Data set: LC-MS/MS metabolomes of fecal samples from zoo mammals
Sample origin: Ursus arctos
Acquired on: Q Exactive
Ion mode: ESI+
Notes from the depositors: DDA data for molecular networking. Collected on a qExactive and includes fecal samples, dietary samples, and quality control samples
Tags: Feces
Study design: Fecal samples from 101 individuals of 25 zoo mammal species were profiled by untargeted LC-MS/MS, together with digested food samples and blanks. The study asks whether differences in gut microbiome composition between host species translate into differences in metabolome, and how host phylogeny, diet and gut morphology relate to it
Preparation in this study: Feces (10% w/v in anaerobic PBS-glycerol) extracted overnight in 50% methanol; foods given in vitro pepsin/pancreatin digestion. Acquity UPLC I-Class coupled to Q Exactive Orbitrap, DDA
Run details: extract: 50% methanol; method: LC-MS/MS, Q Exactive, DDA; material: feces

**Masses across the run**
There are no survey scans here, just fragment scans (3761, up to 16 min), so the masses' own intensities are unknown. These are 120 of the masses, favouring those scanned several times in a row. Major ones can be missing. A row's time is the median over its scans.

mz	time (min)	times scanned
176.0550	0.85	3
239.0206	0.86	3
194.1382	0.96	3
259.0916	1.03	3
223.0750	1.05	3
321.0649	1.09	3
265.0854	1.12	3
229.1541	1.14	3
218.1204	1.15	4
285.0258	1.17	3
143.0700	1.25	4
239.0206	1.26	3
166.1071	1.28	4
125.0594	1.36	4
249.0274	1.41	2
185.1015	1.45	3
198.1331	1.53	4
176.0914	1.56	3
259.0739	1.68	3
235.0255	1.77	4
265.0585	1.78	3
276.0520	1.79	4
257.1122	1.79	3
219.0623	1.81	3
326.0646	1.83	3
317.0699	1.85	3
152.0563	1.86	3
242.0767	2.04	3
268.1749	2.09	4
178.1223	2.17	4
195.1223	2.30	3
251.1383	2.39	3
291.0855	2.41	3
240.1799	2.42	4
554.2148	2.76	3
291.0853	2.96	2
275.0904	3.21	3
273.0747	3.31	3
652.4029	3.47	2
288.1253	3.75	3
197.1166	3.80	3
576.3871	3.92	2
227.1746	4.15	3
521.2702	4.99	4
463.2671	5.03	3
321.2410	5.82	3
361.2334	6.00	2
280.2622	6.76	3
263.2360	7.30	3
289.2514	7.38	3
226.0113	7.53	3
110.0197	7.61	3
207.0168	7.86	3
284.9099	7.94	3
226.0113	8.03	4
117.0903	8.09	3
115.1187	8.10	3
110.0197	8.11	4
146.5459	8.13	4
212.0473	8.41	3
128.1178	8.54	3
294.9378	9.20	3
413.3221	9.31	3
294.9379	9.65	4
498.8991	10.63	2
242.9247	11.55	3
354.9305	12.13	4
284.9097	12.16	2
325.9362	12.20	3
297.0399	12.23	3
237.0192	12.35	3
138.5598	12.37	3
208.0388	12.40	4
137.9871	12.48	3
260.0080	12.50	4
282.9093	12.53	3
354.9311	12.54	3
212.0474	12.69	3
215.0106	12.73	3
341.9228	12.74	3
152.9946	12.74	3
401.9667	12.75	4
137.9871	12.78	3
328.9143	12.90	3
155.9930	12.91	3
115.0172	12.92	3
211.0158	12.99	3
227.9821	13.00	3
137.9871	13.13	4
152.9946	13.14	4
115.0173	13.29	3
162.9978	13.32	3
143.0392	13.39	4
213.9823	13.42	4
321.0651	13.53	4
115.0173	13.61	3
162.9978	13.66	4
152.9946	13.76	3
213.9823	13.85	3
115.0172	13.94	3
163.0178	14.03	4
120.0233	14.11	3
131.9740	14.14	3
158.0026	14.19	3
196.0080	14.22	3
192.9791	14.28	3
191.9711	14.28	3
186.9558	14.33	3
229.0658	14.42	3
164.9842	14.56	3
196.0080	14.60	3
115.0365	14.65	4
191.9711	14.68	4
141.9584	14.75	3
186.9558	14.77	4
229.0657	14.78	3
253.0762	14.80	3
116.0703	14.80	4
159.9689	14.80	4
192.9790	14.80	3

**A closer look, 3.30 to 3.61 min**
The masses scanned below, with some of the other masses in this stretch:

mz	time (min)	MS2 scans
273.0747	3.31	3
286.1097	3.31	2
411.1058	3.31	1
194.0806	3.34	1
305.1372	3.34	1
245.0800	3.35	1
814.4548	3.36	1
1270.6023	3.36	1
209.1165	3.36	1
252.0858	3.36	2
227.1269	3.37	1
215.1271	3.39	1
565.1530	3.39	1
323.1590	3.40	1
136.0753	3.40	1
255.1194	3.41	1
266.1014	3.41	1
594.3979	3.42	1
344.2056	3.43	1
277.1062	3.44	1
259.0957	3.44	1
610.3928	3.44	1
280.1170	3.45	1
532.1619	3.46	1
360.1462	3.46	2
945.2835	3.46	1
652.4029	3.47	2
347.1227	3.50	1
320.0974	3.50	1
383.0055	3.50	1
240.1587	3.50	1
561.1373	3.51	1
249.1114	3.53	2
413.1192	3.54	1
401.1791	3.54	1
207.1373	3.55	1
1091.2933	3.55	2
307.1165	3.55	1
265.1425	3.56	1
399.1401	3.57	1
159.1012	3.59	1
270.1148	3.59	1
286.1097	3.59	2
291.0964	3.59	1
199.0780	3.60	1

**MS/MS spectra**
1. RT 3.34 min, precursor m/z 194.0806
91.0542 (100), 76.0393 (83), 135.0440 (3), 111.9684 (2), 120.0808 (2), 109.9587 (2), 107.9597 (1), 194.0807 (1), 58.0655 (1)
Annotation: Phenylacetylglycine, O=C(O)CNC(=O)Cc1ccccc1; C10H11NO3, [M+H]+. No standard was run. Confidence 0.93. Class: Carboxylic acids and derivatives.
Chance of each structure for C10H11NO3 [M+H]+:
0.93 Phenylacetylglycine, O=C(O)CNC(=O)Cc1ccccc1
0.07 not listed
Annotated peaks:
m/z 76.0393 C2H6NO2+
m/z 91.0542 C7H7+ benzyl/tropylium
m/z 194.0807 C10H12NO3+ precursor

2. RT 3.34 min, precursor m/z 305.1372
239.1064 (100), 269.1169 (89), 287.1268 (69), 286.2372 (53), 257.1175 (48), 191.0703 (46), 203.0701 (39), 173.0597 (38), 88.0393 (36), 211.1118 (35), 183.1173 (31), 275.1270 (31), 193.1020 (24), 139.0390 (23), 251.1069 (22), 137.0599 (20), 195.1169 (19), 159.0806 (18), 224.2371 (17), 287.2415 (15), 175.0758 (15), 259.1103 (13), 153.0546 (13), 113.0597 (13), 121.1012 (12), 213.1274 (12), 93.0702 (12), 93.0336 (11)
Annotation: Composition C17H21O5+; not identified further. Confidence 0.99.
Annotated peaks:
m/z 93.0336 C6H5O+
m/z 93.0702 C7H9+
m/z 113.0597 C6H9O2+
m/z 121.1012 C9H13+
m/z 137.0599 C8H9O2+
m/z 139.0390 C7H7O3+
m/z 153.0546 C8H9O3+
m/z 159.0806 C11H11O+
m/z 173.0597 C11H9O2+
m/z 175.0758 C11H11O2+
m/z 183.1173 C14H15+
m/z 191.0703 C11H11O3+
m/z 193.1020 C15H13+
m/z 195.1169 C15H15+
m/z 203.0701 C12H11O3+
m/z 211.1118 C15H15O+
m/z 213.1274 C15H17O+
m/z 239.1064 C16H15O2+
m/z 251.1069 C17H15O2+
m/z 257.1175 C16H17O3+
m/z 269.1169 C17H17O3+
m/z 275.1270 C16H19O4+
m/z 287.1268 C17H19O4+

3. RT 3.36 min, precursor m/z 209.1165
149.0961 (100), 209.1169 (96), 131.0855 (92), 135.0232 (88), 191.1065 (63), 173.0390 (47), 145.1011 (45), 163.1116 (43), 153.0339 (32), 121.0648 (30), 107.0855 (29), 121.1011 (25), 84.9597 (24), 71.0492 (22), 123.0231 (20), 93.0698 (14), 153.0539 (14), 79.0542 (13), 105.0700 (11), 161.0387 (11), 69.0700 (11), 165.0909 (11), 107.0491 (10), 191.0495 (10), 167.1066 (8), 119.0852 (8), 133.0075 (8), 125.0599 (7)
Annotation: Composition C12H17O3+; not identified further. Confidence 1.00.
Annotated peaks:
m/z 69.0700 C5H9+
m/z 71.0492 C4H7O+
m/z 79.0542 C6H7+
m/z 93.0698 C7H9+
m/z 105.0700 C8H9+
m/z 107.0491 C7H7O+
m/z 107.0855 C8H11+
m/z 119.0852 C9H11+
m/z 121.0648 C8H9O+
m/z 121.1011 C9H13+
m/z 125.0599 C7H9O2+
m/z 131.0855 C10H11+
m/z 145.1011 C11H13+
m/z 149.0961 C10H13O+
m/z 153.0539 C8H9O3+
m/z 163.1116 C11H15O+
m/z 165.0909 C10H13O2+
m/z 167.1066 C10H15O2+
m/z 191.1065 C12H15O2+
m/z 209.1169 C12H17O3+ precursor

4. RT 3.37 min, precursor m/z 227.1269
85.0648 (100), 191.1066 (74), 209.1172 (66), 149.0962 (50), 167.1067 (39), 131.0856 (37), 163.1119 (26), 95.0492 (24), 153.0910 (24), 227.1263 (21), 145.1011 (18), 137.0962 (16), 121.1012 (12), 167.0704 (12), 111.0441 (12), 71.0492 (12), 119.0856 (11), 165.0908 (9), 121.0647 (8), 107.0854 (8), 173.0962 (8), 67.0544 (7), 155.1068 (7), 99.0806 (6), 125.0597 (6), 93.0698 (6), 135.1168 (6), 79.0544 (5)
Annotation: Level 3: C12H18O4 | [M+H]+ | 12-hydroxyjasmonic acid or isomer | C1CC(=O)C(CC=CCCO)C1CC(=O)O.
Annotated peaks:
m/z 67.0544 C5H7+
m/z 71.0492 C4H7O+
m/z 79.0544 C6H7+
m/z 85.0648 C5H9O+
m/z 93.0698 C7H9+
m/z 111.0441 C6H7O2+
m/z 119.0856 C9H11+
m/z 125.0597 C7H9O2+
m/z 131.0856 C10H11+
m/z 137.0962 C9H13O+
m/z 145.1011 C11H13+
m/z 149.0962 C10H13O+
m/z 163.1119 C11H15O+
m/z 165.0908 C10H13O2+
m/z 167.1067 C10H15O2+
m/z 173.0962 C12H13O+
m/z 191.1066 C12H15O2+
m/z 209.1172 C12H17O3+
m/z 227.1263 C12H19O4+ precursor

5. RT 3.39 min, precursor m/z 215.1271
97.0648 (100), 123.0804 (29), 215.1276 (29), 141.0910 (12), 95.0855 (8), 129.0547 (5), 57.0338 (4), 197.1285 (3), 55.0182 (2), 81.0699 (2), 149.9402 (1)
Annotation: Likely formula C11H18O4 ([M+H]+, ion C11H19O4+). Confidence 0.73.
Annotated peaks:
m/z 95.0855 C7H11+
m/z 97.0648 C6H9O+
m/z 123.0804 C8H11O+
m/z 129.0547 C6H9O3+
m/z 141.0910 C8H13O2+
m/z 215.1276 C11H19O4+ precursor

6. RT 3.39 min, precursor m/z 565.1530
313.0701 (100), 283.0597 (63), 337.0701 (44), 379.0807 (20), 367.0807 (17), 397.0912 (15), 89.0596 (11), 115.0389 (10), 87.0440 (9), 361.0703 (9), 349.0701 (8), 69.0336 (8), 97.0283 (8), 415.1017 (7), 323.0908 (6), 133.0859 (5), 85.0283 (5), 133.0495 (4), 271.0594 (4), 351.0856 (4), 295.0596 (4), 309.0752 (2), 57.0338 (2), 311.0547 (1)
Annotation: Ion formula probably C26H29O14+. Another ion of the same compound would help confirm this. Confidence 0.61.
Annotated peaks:
m/z 69.0336 C4H5O+
m/z 85.0283 C4H5O2+
m/z 87.0440 C4H7O2+
m/z 89.0596 C4H9O2+
m/z 97.0283 C5H5O2+
m/z 115.0389 C5H7O3+
m/z 133.0495 C5H9O4+
m/z 133.0859 C6H13O3+
m/z 271.0594 C15H11O5+
m/z 283.0597 C16H11O5+
m/z 313.0701 C17H13O6+
m/z 323.0908 C19H15O5+
m/z 337.0701 C19H13O6+
m/z 367.0807 C20H15O7+
m/z 397.0912 C21H17O8+
m/z 415.1017 C21H19O9+

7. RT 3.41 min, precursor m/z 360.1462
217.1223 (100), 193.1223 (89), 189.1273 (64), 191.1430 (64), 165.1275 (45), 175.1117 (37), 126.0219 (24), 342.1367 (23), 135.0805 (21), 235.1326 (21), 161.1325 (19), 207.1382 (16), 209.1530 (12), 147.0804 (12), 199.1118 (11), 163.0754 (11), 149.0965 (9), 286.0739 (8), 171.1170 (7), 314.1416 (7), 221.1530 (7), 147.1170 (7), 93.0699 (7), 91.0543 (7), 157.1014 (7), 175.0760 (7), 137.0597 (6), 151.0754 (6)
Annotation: Composition C16H26NO6S+; not identified further. Confidence 0.98.
Annotated peaks:
m/z 91.0543 C7H7+
m/z 93.0699 C7H9+
m/z 126.0219 C2H8NO3S+
m/z 135.0805 C9H11O+
m/z 137.0597 C8H9O2+
m/z 147.0804 C10H11O+
m/z 147.1170 C11H15+
m/z 149.0965 C10H13O+
m/z 151.0754 C9H11O2+
m/z 157.1014 C12H13+
m/z 161.1325 C12H17+
m/z 163.0754 C10H11O2+
m/z 165.1275 C11H17O+
m/z 171.1170 C13H15+
m/z 175.0760 C11H11O2+
m/z 175.1117 C12H15O+
m/z 189.1273 C13H17O+
m/z 191.1430 C13H19O+
m/z 193.1223 C12H17O2+
m/z 199.1118 C14H15O+
m/z 207.1382 C13H19O2+
m/z 209.1530 C13H21O2+
m/z 217.1223 C14H17O2+
m/z 221.1530 C14H21O2+
m/z 235.1326 C14H19O3+
m/z 286.0739 C12H16NO5S+
m/z 314.1416 C15H24NO4S+
m/z 342.1367 C16H24NO5S+

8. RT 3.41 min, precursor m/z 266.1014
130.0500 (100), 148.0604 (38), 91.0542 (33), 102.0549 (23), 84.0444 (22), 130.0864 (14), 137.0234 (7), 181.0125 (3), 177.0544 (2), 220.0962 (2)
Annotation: Neutral formula C13H15NO5 ([M+H]+); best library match N-Phenylacetylglutamic acid, SMILES O=C(O)CCC(NC(=O)Cc1ccccc1)C(=O)O.
Annotated peaks:
m/z 84.0444 C4H6NO+
m/z 91.0542 C7H7+ benzyl/tropylium
m/z 102.0549 C4H8NO2+
m/z 130.0500 C5H8NO3+
m/z 148.0604 C5H10NO4+
m/z 220.0962 C12H14NO3+

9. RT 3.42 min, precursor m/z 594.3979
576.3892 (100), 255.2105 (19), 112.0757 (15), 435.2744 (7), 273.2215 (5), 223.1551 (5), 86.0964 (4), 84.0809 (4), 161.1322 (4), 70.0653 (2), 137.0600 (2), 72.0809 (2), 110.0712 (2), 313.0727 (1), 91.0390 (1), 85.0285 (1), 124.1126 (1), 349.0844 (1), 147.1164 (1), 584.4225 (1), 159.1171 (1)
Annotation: Likely formula C33H55NO8 ([M+H]+, ion C33H56NO8+). Confidence 0.92. Class: Steroids and steroid derivatives.
Chance of each structure for C33H55NO8 [M+H]+:
0.12 CC1CNC2(OC3CC4C5CCC6CC(OC7OC(CO)C(O)C(O)C7O)CCC6(C)C5CCC4(C)C3C2C)C(O)C1 (in silico)
0.88 not listed
Annotated peaks:
m/z 84.0809 C5H10N+
m/z 86.0964 C5H12N+
m/z 112.0757 C6H10NO+
m/z 255.2105 C19H27+
m/z 273.2215 C19H29O+
m/z 435.2744 C25H39O6+
m/z 576.3892 C33H54NO7+

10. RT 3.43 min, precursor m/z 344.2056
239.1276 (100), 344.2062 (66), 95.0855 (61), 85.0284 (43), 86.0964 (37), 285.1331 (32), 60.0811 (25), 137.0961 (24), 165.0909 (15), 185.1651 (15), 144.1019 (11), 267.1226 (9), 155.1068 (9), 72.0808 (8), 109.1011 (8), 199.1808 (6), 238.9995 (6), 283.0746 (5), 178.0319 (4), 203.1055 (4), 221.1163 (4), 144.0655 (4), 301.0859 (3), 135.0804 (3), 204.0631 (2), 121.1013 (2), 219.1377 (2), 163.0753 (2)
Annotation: acylcarnitine; CAR 10:2;O2; C17H29NO6; [M+H]+. Only the carbons, unsaturation and extra oxygens of the chain are known.
Annotated peaks:
m/z 60.0811 C3H10N+
m/z 72.0808 C4H10N+
m/z 85.0284 C4H5O2+
m/z 86.0964 C5H12N+
m/z 95.0855 C7H11+
m/z 109.1011 C8H13+
m/z 137.0961 C9H13O+
m/z 144.1019 C7H14NO2+
m/z 155.1068 C9H15O2+
m/z 165.0909 C10H13O2+
m/z 239.1276 C13H19O4+
m/z 267.1226 C14H19O5+
m/z 285.1331 C14H21O6+
m/z 344.2062 C17H30NO6+ precursor

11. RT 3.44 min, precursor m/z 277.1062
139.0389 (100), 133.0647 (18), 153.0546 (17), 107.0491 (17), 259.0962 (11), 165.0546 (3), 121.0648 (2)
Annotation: [M+H]+ of C15H16O5; best candidate, uncertain: Oc1cccc(CC(O)Cc2c(O)cc(O)cc2O)c1. Confidence 0.65.
Chance of each structure for C15H16O5 [M+H]+:
0.65 Oc1cccc(CC(O)Cc2c(O)cc(O)cc2O)c1
0.08 OC1=CCC(C2Oc3cc(O)cc(O)c3CC2O)C=C1
0.27 not listed
Annotated peaks:
m/z 107.0491 C7H7O+
m/z 133.0647 C9H9O+
m/z 139.0389 C7H7O3+
m/z 153.0546 C8H9O3+
m/z 259.0962 C15H15O4+

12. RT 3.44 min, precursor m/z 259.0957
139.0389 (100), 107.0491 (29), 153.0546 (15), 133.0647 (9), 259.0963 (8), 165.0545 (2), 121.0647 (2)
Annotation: Elutes with scan 11, and together they fit one molecule, C15H16O5, as [M+H]+ there and [M+H-H2O]+ here. That would make the ion C15H15O4+.
Chance of each structure for C15H14O4 [M+H]+:
0.13 Apigeniflavan, Oc1ccc(C2CCc3c(O)cc(O)cc3O2)cc1
0.11 5'-Hydroxyequol, Oc1ccc(C2COc3cc(O)cc(O)c3C2)cc1
0.76 not listed
Annotated peaks:
m/z 107.0491 C7H7O+
m/z 133.0647 C9H9O+
m/z 139.0389 C7H7O3+
m/z 153.0546 C8H9O3+
m/z 259.0963 C15H15O4+ precursor

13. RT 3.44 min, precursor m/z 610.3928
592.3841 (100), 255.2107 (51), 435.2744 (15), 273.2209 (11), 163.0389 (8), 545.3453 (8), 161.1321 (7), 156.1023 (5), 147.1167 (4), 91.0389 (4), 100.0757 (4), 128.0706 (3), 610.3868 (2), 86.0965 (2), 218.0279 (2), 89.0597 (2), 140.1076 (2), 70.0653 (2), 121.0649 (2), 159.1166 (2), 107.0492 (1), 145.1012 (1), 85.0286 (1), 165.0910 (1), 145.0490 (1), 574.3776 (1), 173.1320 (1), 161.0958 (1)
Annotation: Likely formula C33H55NO9 ([M+H]+, ion C33H56NO9+). Confidence 0.96. Class: Steroids and steroid derivatives.
Chance of each structure for C33H55NO9 [M+H]+:
0.14 CC1C2C(CC3C4CCC5CC(OC6OC(CO)C(O)C(O)C6O)CCC5(C)C4CCC32C)OC12NCC(CO)CC2O (in silico)
0.86 not listed
Annotated peaks:
m/z 91.0389 C3H7O3+
m/z 147.1167 C11H15+
m/z 156.1023 C8H14NO2+
m/z 161.1321 C12H17+
m/z 163.0389 C9H7O3+
m/z 255.2107 C19H27+
m/z 273.2209 C19H29O+
m/z 435.2744 C25H39O6+
m/z 545.3453 C32H49O7+
m/z 592.3841 C33H54NO8+

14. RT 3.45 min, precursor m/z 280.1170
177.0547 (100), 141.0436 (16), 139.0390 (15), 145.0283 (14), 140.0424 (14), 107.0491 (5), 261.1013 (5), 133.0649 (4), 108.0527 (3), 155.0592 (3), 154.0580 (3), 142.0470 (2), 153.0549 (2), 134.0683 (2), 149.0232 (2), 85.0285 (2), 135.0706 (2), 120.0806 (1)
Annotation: Composition C14H18NO5+; not identified further. Confidence 0.96.
Annotated peaks:
m/z 107.0491 C7H7O+
m/z 139.0390 C7H7O3+
m/z 145.0283 C9H5O2+
m/z 177.0547 C10H9O3+

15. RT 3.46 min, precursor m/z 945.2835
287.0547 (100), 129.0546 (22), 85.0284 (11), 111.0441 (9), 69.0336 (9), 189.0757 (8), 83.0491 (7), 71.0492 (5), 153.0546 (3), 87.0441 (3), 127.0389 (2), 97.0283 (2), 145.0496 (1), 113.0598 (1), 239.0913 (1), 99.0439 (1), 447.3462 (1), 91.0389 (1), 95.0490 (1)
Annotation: Composition C41H53O25+; not identified further. Confidence 1.00. Class: Flavonoids.
Annotated peaks:
m/z 69.0336 C4H5O+
m/z 71.0492 C4H7O+
m/z 83.0491 C5H7O+
m/z 85.0284 C4H5O2+
m/z 111.0441 C6H7O2+
m/z 129.0546 C6H9O3+
m/z 189.0757 C8H13O5+
m/z 287.0547 C15H11O6+

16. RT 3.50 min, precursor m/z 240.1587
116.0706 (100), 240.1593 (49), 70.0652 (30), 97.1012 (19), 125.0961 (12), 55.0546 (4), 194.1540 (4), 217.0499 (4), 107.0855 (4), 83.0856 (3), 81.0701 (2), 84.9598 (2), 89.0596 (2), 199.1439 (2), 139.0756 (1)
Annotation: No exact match. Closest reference: 3-hydroxylauroyl proline, CCCCCCCCCC(O)CC(=O)N1CCCC1C(=O)O ([M+H-H2O]+ 296.2220), shifted by -56.0626 (-C4H8). Ion formula C13H22NO3+. The link is tentative.
Annotated peaks:
m/z 55.0546 C4H7+
m/z 70.0652 C4H8N+
m/z 81.0701 C6H9+
m/z 83.0856 C6H11+
m/z 97.1012 C7H13+
m/z 107.0855 C8H11+
m/z 116.0706 C5H10NO2+
m/z 125.0961 C8H13O+
m/z 194.1540 C12H20NO+
m/z 240.1593 C13H22NO3+ precursor

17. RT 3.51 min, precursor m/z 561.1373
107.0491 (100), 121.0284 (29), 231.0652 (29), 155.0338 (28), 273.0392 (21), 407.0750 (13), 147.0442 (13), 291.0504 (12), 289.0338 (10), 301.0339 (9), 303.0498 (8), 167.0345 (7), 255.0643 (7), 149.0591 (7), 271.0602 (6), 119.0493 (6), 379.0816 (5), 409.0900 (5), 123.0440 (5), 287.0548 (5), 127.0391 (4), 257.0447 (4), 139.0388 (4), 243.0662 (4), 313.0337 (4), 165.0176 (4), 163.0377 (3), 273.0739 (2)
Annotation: Likely formula C30H24O11 ([M+H]+, ion C30H25O11+). Confidence 0.93.
Annotated peaks:
m/z 107.0491 C7H7O+
m/z 119.0493 C8H7O+
m/z 121.0284 C7H5O2+
m/z 123.0440 C7H7O2+
m/z 127.0391 C6H7O3+
m/z 147.0442 C9H7O2+
m/z 149.0591 C9H9O2+
m/z 155.0338 C7H7O4+
m/z 167.0345 C8H7O4+
m/z 231.0652 C13H11O4+
m/z 255.0643 C15H11O4+
m/z 271.0602 C15H11O5+
m/z 273.0392 C14H9O6+
m/z 287.0548 C15H11O6+
m/z 289.0338 C14H9O7+
m/z 291.0504 C14H11O7+
m/z 301.0339 C15H9O7+
m/z 303.0498 C15H11O7+
m/z 379.0816 C21H15O7+
m/z 407.0750 C22H15O8+

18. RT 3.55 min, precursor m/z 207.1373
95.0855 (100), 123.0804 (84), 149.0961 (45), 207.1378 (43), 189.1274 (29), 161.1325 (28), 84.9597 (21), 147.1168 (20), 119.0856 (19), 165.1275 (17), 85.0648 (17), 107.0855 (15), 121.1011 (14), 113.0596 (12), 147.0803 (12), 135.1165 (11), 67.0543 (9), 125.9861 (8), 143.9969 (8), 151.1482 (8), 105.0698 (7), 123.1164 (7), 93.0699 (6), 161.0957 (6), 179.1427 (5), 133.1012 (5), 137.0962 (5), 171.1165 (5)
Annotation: Composition C13H19O2+; not identified further. Confidence 1.00.
Annotated peaks:
m/z 67.0543 C5H7+
m/z 85.0648 C5H9O+
m/z 93.0699 C7H9+
m/z 95.0855 C7H11+
m/z 105.0698 C8H9+
m/z 107.0855 C8H11+
m/z 113.0596 C6H9O2+
m/z 119.0856 C9H11+
m/z 121.1011 C9H13+
m/z 123.0804 C8H11O+
m/z 123.1164 C9H15+
m/z 133.1012 C10H13+
m/z 135.1165 C10H15+
m/z 137.0962 C9H13O+
m/z 147.0803 C10H11O+
m/z 147.1168 C11H15+
m/z 149.0961 C10H13O+
m/z 151.1482 C11H19+
m/z 161.0957 C11H13O+
m/z 161.1325 C12H17+
m/z 165.1275 C11H17O+
m/z 171.1165 C13H15+
m/z 179.1427 C12H19O+
m/z 189.1274 C13H17O+
m/z 207.1378 C13H19O2+ precursor

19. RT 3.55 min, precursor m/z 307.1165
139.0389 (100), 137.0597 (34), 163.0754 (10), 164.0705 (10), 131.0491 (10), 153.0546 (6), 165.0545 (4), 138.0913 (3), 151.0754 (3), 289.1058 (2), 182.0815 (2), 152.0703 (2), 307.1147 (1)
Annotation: Likely formula C16H18O6 ([M+H]+, ion C16H19O6+). Confidence 0.99.
Chance of each structure for C16H18O6 [M+H]+:
0.18 COc1cc(CC(O)Cc2c(O)cc(O)cc2O)ccc1O (in silico)
0.05 COc1ccc(C(CCO)c2c(O)cc(O)cc2O)cc1O
0.77 not listed
Annotated peaks:
m/z 131.0491 C9H7O+
m/z 137.0597 C8H9O2+
m/z 139.0389 C7H7O3+
m/z 153.0546 C8H9O3+
m/z 163.0754 C10H11O2+
m/z 307.1147 C16H19O6+ precursor

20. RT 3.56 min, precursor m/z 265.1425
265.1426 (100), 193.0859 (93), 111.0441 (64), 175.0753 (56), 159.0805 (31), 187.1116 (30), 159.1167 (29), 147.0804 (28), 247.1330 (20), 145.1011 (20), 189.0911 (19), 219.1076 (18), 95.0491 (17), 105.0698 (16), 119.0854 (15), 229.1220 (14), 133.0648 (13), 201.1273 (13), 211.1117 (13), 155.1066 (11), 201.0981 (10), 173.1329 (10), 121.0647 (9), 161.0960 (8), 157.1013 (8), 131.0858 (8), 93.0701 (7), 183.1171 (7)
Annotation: Composition C15H21O4+; not identified further. Confidence 1.00.
Annotated peaks:
m/z 93.0701 C7H9+
m/z 95.0491 C6H7O+
m/z 105.0698 C8H9+
m/z 111.0441 C6H7O2+
m/z 119.0854 C9H11+
m/z 121.0647 C8H9O+
m/z 131.0858 C10H11+
m/z 133.0648 C9H9O+
m/z 145.1011 C11H13+
m/z 147.0804 C10H11O+
m/z 155.1066 C9H15O2+
m/z 157.1013 C12H13+
m/z 159.0805 C11H11O+
m/z 159.1167 C12H15+
m/z 161.0960 C11H13O+
m/z 173.1329 C13H17+
m/z 175.0753 C11H11O2+
m/z 183.1171 C14H15+
m/z 187.1116 C13H15O+
m/z 189.0911 C12H13O2+
m/z 193.0859 C11H13O3+
m/z 201.1273 C14H17O+
m/z 211.1117 C15H15O+
m/z 229.1220 C15H17O2+
m/z 247.1330 C15H19O3+
m/z 265.1426 C15H21O4+ precursor

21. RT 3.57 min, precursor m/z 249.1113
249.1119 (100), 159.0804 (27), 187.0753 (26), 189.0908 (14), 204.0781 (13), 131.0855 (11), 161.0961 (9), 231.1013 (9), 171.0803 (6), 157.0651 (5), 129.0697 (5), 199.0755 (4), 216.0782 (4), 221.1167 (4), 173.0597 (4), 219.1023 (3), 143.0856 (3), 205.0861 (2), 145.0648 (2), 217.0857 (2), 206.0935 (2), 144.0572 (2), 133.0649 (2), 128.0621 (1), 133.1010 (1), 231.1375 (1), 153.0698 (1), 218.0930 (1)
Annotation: Level 3: related to the [M+H-H2O]+ ion of 1-[3-hydroxy-2-(2-hydroxypropan-2-yl)-2,3-dihydro-1-benzofuran-5-yl]ethanone, CC(=O)c1ccc2c(c1)C(O)C(C(C)(C)O)O2, with +CH2O (+30.0106 Da). That gives C14H17O4+. Treat the relationship as a lead only.
Annotated peaks:
m/z 129.0697 C10H9+
m/z 131.0855 C10H11+
m/z 133.1010 C10H13+
m/z 145.0648 C10H9O+
m/z 157.0651 C11H9O+
m/z 159.0804 C11H11O+
m/z 161.0961 C11H13O+
m/z 171.0803 C12H11O+
m/z 187.0753 C12H11O2+
m/z 189.0908 C12H13O2+
m/z 199.0755 C13H11O2+
m/z 204.0781 C12H12O3+•
m/z 205.0861 C12H13O3+
m/z 216.0782 C13H12O3+•
m/z 219.1023 C13H15O3+
m/z 231.1013 C14H15O3+
m/z 249.1119 C14H17O4+ precursor

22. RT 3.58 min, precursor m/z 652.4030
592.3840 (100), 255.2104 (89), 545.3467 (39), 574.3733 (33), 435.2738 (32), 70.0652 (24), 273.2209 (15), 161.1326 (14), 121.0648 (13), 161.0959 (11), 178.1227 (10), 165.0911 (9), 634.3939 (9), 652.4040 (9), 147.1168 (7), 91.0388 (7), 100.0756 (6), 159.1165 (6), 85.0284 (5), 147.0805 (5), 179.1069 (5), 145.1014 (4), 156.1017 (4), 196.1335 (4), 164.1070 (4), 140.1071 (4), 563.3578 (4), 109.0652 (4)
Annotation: Ion formula probably C35H58NO10+. Confidence 0.87.
Annotated peaks:
m/z 70.0652 C4H8N+
m/z 85.0284 C4H5O2+
m/z 91.0388 C3H7O3+
m/z 100.0756 C5H10NO+
m/z 121.0648 C8H9O+
m/z 145.1014 C11H13+
m/z 147.0805 C10H11O+
m/z 147.1168 C11H15+
m/z 156.1017 C8H14NO2+
m/z 159.1165 C12H15+
m/z 161.0959 C11H13O+
m/z 161.1326 C12H17+
m/z 164.1070 C10H14NO+
m/z 165.0911 C10H13O2+
m/z 178.1227 C11H16NO+
m/z 179.1069 C11H15O2+
m/z 196.1335 C11H18NO2+
m/z 255.2104 C19H27+
m/z 273.2209 C19H29O+
m/z 435.2738 C25H39O6+
m/z 545.3467 C32H49O7+
m/z 574.3733 C33H52NO7+
m/z 592.3840 C33H54NO8+
m/z 634.3939 C35H56NO9+
m/z 652.4040 C35H58NO10+ precursor

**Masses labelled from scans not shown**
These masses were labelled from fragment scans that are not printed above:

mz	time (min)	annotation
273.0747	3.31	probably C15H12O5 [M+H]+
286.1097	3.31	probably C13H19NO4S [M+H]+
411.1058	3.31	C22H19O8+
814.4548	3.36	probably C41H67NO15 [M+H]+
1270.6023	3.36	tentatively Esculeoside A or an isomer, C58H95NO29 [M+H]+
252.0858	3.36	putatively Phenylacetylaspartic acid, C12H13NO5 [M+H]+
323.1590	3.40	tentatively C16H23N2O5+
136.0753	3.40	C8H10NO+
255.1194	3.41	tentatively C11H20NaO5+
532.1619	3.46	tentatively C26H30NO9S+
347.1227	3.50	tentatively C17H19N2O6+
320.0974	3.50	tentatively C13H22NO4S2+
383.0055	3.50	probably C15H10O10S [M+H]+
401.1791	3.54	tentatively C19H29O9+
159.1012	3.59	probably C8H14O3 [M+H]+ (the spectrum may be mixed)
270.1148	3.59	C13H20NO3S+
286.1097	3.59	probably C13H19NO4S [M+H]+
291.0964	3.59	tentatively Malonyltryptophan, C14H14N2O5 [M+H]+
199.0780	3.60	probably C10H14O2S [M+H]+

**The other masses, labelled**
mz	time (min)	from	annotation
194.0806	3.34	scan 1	Phenylacetylglycine, C10H11NO3 [M+H]+
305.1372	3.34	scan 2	C17H21O5+
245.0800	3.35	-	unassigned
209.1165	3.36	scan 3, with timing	probably [M+H-H2O]+ of the molecule that gives 227.1269 (tentatively 12-hydroxyjasmonic acid or an isomer)
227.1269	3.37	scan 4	tentatively 12-hydroxyjasmonic acid or an isomer, C12H18O4 [M+H]+
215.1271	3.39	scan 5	probably C11H18O4 [M+H]+
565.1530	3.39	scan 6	tentatively C26H29O14+
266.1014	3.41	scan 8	putatively N-Phenylacetylglutamic acid, C13H15NO5 [M+H]+
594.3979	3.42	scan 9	probably C33H55NO8 [M+H]+
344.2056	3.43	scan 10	CAR 10:2;O2, C17H29NO6 [M+H]+
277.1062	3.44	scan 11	tentatively Oc1cccc(CC(O)Cc2c(O)cc(O)cc2O)c1, C15H16O5 [M+H]+
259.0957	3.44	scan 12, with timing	probably [M+H-H2O]+ of the molecule that gives 277.1062 (tentatively Oc1cccc(CC(O)Cc2c(O)cc(O)cc2O)c1)
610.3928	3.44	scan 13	probably C33H55NO9 [M+H]+
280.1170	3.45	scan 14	C14H18NO5+
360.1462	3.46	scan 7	C16H26NO6S+
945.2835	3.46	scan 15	C41H53O25+
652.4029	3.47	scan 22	tentatively C35H58NO10+
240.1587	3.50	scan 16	C13H22NO3+
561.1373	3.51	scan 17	probably C30H24O11 [M+H]+
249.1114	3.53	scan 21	C14H17O4+
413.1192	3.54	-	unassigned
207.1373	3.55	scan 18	C13H19O2+
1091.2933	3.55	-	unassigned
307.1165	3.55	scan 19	probably C16H18O6 [M+H]+
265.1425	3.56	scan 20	C15H21O4+
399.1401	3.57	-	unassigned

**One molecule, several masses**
- At 3.37 min, 2 masses probably come from one molecule, tentatively 12-hydroxyjasmonic acid or an isomer (C12H18O4): 227.1269 [M+H]+ and 209.1165 [M+H-H2O]+.
- At 3.44 min, 2 masses probably come from one molecule, tentatively Oc1cccc(CC(O)Cc2c(O)cc(O)cc2O)c1 (C15H16O5): 277.1062 [M+H]+ and 259.0957 [M+H-H2O]+.